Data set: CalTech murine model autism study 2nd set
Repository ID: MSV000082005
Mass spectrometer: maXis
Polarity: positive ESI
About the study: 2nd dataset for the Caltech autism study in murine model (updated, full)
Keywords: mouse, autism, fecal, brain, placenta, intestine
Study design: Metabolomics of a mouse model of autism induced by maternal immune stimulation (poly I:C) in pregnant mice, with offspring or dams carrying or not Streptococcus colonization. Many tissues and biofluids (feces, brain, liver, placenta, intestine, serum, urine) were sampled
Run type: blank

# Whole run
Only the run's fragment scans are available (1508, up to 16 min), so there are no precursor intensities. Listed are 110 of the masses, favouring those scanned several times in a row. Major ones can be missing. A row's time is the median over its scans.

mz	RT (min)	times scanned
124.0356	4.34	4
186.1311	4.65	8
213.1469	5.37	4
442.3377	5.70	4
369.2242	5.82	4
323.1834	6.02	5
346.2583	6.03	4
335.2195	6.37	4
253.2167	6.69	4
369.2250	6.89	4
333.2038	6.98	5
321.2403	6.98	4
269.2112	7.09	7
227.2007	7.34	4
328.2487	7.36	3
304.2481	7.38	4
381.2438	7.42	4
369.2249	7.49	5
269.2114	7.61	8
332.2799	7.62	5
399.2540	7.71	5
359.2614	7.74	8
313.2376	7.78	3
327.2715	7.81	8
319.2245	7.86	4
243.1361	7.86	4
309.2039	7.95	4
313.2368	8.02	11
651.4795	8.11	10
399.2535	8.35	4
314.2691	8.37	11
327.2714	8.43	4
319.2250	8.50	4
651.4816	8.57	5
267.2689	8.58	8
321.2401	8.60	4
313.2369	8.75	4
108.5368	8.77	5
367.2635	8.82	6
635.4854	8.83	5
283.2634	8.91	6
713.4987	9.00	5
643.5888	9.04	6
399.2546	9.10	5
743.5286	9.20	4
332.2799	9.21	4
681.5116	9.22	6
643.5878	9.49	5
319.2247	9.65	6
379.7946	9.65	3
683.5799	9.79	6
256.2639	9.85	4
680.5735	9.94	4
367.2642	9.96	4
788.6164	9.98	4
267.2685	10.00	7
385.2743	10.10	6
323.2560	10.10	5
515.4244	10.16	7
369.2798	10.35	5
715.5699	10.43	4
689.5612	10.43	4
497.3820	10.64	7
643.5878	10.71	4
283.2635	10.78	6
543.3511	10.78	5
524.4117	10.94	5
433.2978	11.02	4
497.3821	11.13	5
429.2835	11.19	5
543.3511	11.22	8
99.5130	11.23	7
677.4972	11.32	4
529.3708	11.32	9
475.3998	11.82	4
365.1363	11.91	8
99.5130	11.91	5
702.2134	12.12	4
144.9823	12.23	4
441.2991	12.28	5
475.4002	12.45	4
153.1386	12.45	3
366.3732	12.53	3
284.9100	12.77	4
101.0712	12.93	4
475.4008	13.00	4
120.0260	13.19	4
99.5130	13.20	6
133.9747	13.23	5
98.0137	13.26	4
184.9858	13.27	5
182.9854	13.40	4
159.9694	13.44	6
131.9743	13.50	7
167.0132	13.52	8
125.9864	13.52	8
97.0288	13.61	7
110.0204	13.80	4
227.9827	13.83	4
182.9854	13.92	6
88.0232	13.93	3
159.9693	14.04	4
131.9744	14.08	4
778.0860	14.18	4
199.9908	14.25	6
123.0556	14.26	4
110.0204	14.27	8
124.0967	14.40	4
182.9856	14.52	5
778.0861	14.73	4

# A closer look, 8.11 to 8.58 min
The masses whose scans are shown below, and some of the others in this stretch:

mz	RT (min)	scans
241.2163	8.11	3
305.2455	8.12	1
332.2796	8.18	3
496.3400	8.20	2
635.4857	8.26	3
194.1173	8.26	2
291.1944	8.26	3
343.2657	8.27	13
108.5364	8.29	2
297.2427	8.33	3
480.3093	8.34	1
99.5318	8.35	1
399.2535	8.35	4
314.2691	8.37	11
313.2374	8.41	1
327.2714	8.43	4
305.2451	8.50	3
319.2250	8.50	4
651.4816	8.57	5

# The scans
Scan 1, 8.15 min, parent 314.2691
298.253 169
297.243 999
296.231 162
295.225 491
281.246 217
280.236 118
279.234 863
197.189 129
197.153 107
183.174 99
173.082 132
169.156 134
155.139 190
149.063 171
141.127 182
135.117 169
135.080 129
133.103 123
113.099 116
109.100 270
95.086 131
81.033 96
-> The ion is C18H36NO3+.
Peak formulas, by exact mass: 81.033: C5H5O+ | 95.086: C7H11+ | 135.080: C9H11O+ | 135.117: C10H15+ | 141.127: C9H17O+ (loss of C9H19NO2) | 183.174: C12H23O+ (loss of C6H13NO2) | 197.153: C12H21O2+ (loss of C6H15NO) | 279.234: C18H31O2+ (loss of H2O + NH3) | 297.243: C18H33O3+ (loss of NH3)

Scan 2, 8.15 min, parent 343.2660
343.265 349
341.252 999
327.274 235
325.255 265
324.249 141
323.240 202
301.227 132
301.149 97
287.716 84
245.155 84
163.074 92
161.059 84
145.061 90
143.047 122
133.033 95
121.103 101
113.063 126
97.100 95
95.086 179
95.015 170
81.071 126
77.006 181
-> Mass differences fit H2O to 325.255. Fragments with one fitting formula: 97.100 C7H13+, 95.086 C7H11+. No formula scored well. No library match.

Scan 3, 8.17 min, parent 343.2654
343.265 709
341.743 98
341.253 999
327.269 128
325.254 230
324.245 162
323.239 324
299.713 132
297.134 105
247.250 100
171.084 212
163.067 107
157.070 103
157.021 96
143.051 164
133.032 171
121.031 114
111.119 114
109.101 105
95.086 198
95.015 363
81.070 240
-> Mass differences fit H2O to 325.254. Fragments with one fitting formula: 95.086 C7H11+, 81.070 C6H9+. No formula scored well. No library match.

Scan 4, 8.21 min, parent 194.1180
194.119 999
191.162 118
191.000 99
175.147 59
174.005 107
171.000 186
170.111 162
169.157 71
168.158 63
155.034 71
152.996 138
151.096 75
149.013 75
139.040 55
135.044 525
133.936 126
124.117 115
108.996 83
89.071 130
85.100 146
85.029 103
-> Tentative composition C11H16NO2+.

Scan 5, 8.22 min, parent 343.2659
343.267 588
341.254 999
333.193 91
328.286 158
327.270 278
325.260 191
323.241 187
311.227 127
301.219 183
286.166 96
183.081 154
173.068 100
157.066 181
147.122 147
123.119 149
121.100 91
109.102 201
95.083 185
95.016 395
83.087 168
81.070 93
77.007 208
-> Mass differences fit C3H6 to 301.219. Fragments with one fitting formula: 109.102 C8H13+, 83.087 C6H11+, 81.070 C6H9+. No formula scored well. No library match.

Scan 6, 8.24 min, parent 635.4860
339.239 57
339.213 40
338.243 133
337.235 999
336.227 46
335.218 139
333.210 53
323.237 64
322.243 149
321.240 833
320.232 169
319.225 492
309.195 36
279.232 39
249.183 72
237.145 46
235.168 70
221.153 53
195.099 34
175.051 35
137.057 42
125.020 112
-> Formula candidates: C33H67N2O9+, score 0.09. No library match.

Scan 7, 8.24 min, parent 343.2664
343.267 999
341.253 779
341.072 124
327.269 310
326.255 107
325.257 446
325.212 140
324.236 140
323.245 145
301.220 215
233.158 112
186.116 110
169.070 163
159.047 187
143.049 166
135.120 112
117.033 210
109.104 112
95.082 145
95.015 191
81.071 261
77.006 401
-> Mass differences fit H2O to 325.257, C3H6 to 301.220. Fragments with one fitting formula: 81.071 C6H9+. Formula candidates: C20H39O2S+, score 0.09. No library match.

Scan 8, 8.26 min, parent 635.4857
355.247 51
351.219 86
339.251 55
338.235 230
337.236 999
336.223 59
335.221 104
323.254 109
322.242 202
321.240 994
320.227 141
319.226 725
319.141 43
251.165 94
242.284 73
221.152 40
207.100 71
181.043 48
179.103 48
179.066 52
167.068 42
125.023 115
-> Formula candidates: C33H67N2O9+, score 0.17. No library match.

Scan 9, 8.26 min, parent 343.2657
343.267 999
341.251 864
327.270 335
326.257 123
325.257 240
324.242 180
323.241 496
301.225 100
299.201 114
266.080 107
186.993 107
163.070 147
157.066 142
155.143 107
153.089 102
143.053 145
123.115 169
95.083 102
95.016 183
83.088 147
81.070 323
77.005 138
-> Mass differences fit H2O to 325.257. Fragments with one fitting formula: 81.070 C6H9+. No formula scored well. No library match.

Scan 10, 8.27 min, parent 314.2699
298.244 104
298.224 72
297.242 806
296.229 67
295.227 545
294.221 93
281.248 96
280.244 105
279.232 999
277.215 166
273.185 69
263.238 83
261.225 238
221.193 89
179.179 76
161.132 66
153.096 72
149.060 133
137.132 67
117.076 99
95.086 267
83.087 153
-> The ion is C18H36NO3+.
Peak formulas, by exact mass: 95.086: C7H11+ | 137.132: C10H17+ (loss of C8H19NO3) | 161.132: C12H17+ | 179.179: C13H23+ (loss of C5H13NO3) | 279.232: C18H31O2+ (loss of H2O + NH3) | 297.242: C18H33O3+ (loss of NH3)

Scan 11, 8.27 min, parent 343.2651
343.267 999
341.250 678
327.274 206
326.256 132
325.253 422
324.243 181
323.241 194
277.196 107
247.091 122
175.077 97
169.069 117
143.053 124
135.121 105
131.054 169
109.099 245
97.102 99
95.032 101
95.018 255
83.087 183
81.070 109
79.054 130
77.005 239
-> Mass differences fit H2O to 325.253. Fragments with one fitting formula: 97.102 C7H13+, 83.087 C6H11+, 81.070 C6H9+. No formula scored well. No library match.

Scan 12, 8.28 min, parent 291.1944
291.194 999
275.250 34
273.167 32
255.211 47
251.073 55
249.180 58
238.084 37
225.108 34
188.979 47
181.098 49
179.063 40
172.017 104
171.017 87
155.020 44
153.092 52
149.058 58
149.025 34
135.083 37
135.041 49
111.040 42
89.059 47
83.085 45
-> Fragments with one fitting formula: 89.059 C4H9O2+, 83.085 C6H11+. No formula scored well. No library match.

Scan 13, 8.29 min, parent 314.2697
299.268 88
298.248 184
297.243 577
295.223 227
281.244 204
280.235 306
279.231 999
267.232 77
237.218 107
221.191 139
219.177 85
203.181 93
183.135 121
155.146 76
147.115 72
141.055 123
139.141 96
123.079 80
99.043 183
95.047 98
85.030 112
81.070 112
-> The ion is C18H36NO3+.
Peak formulas, by exact mass: 81.070: C6H9+ | 99.043: C5H7O2+ | 141.055: C7H9O3+ | 203.181: C15H23+ | 221.191: C15H25O+ | 267.232: C17H31O2+ (loss of CH5NO) | 279.231: C18H31O2+ (loss of H2O + NH3) | 297.243: C18H33O3+ (loss of NH3)

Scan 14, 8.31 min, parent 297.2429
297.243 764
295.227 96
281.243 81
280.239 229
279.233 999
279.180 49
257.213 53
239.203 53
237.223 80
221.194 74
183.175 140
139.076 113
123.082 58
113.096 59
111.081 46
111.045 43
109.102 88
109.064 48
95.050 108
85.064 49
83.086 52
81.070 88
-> The ion is C18H33O3+.
Peak formulas, by exact mass: 81.070: C6H9+ | 83.086: C6H11+ | 85.064: C5H9O+ | 95.050: C6H7O+ | 109.064: C7H9O+ (loss of C11H24O2) | 109.102: C8H13+ (loss of C10H20O3) | 111.045: C6H7O2+ (loss of C12H26O) | 111.081: C7H11O+ (loss of C11H22O2) | 113.096: C7H13O+ (loss of C11H20O2) | 123.082: C8H11O+ (loss of C10H22O2) | 139.076: C8H11O2+ (loss of C10H22O) | 183.175: C12H23O+ (loss of C6H10O2) | 237.223: C16H29O+ (loss of C2H4O2) | 257.213: C15H29O3+ (loss of C3H4) | 279.233: C18H31O2+ (loss of H2O) | 297.243: precursor

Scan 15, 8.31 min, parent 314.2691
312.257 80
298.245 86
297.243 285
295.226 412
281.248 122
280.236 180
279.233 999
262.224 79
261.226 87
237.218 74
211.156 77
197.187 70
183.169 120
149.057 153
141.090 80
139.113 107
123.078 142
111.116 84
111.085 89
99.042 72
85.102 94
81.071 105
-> The ion is C18H36NO3+.
Peak formulas, by exact mass: 81.071: C6H9+ | 85.102: C6H13+ | 111.116: C8H15+ | 139.113: C9H15O+ (loss of C9H21NO2) | 279.233: C18H31O2+ (loss of H2O + NH3) | 297.243: C18H33O3+ (loss of NH3)

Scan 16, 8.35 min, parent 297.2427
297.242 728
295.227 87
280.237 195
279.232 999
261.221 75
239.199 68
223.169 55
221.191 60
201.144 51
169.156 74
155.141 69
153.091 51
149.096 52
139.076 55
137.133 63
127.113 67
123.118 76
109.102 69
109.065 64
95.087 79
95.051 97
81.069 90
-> The ion is C18H33O3+.
Peak formulas, by exact mass: 81.069: C6H9+ | 109.065: C7H9O+ (loss of C11H24O2) | 109.102: C8H13+ (loss of C10H20O3) | 123.118: C9H15+ (loss of C9H18O3) | 137.133: C10H17+ (loss of C8H16O3) | 139.076: C8H11O2+ (loss of C10H22O) | 149.096: C10H13O+ | 153.091: C9H13O2+ (loss of C9H20O) | 221.191: C15H25O+ (loss of C3H8O2) | 223.169: C14H23O2+ (loss of C4H10O) | 239.199: C15H27O2+ (loss of C3H6O) | 261.221: C18H29O+ (loss of 2 H2O) | 279.232: C18H31O2+ (loss of H2O) | 297.242: precursor

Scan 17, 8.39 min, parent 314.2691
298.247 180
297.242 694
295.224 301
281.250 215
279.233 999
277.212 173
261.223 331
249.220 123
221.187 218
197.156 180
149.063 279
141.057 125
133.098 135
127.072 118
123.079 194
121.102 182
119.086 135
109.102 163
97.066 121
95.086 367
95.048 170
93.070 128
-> The ion is C18H36NO3+.
Peak formulas, by exact mass: 93.070: C7H9+ | 95.048: C6H7O+ | 95.086: C7H11+ | 109.102: C8H13+ | 119.086: C9H11+ | 121.102: C9H13+ | 123.079: C8H11O+ | 249.220: C17H29O+ | 261.223: C18H29O+ (loss of 2 H2O + NH3) | 279.233: C18H31O2+ (loss of H2O + NH3) | 297.242: C18H33O3+ (loss of NH3)

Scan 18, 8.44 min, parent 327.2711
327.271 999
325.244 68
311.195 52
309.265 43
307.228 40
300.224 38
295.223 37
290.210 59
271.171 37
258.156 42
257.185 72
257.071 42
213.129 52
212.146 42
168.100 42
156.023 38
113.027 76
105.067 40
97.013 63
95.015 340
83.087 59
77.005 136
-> Fragments with one fitting formula: 83.087 C6H11+. No formula scored well. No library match.

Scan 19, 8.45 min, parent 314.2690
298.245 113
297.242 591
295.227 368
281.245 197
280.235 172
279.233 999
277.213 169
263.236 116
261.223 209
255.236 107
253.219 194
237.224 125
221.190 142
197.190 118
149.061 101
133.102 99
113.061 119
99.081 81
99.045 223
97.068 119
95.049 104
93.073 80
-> The ion is C18H36NO3+.
Peak formulas, by exact mass: 95.049: C6H7O+ | 99.045: C5H7O2+ | 99.081: C6H11O+ | 113.061: C6H9O2+ | 133.102: C10H13+ | 197.190: C13H25O+ (loss of C5H11NO2) | 221.190: C15H25O+ | 261.223: C18H29O+ (loss of 2 H2O + NH3) | 279.233: C18H31O2+ (loss of H2O + NH3) | 297.242: C18H33O3+ (loss of NH3)
Ranked candidates for C18H32O3 [M+NH4]+: 3-oxo-2-pentyl-cyclopentaneoctanoic acid, CCCCCC1C(=O)CCC1CCCCCCCC(=O)O: 19% | Rhizobialide, CCCCCCC(=O)CCCCCCCC1CCC(=O)O1: 4% | something else: 77%

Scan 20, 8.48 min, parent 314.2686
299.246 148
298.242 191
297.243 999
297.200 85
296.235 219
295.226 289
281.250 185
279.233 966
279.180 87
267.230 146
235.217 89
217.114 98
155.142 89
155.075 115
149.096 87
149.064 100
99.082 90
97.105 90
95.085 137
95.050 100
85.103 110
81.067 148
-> The ion is C18H36NO3+.
Peak formulas, by exact mass: 85.103: C6H13+ | 95.050: C6H7O+ | 95.085: C7H11+ | 99.082: C6H11O+ | 149.096: C10H13O+ | 267.230: C17H31O2+ (loss of CH5NO) | 279.233: C18H31O2+ (loss of H2O + NH3) | 297.243: C18H33O3+ (loss of NH3)

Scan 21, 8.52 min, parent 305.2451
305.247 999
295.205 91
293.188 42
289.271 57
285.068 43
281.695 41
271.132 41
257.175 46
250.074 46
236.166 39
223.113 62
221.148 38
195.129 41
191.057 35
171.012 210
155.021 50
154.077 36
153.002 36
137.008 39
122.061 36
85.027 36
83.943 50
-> Tentative composition C18H34NaO2+. Another ion of the same compound would help confirm this.

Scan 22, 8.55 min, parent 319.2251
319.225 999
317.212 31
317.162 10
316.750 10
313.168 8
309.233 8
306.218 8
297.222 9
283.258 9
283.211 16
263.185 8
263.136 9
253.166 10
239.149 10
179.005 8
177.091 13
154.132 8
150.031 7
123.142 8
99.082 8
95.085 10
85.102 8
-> The ion is C18H32NaO3+. Another ion of the same compound would help confirm this.

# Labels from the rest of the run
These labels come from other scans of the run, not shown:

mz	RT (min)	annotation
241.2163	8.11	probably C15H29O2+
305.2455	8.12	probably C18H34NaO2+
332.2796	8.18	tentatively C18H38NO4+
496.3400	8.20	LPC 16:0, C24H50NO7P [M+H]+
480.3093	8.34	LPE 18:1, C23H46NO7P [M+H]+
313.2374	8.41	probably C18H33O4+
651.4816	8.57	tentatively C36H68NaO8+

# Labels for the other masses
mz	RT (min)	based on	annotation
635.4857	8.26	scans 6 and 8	unknown
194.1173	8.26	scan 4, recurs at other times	tentatively C11H16NO2+ (perhaps background, or a peak's tail)
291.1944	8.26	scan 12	unknown
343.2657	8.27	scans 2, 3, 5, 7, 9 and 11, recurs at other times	unknown (perhaps background, or a peak's tail)
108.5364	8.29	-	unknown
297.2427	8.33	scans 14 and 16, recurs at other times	C18H33O3+ (perhaps background, or a peak's tail)
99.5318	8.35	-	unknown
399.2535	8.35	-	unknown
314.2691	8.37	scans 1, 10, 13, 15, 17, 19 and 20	C18H36NO3+
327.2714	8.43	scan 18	unknown
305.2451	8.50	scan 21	tentatively C18H34NaO2+
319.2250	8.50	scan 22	probably C18H32NaO3+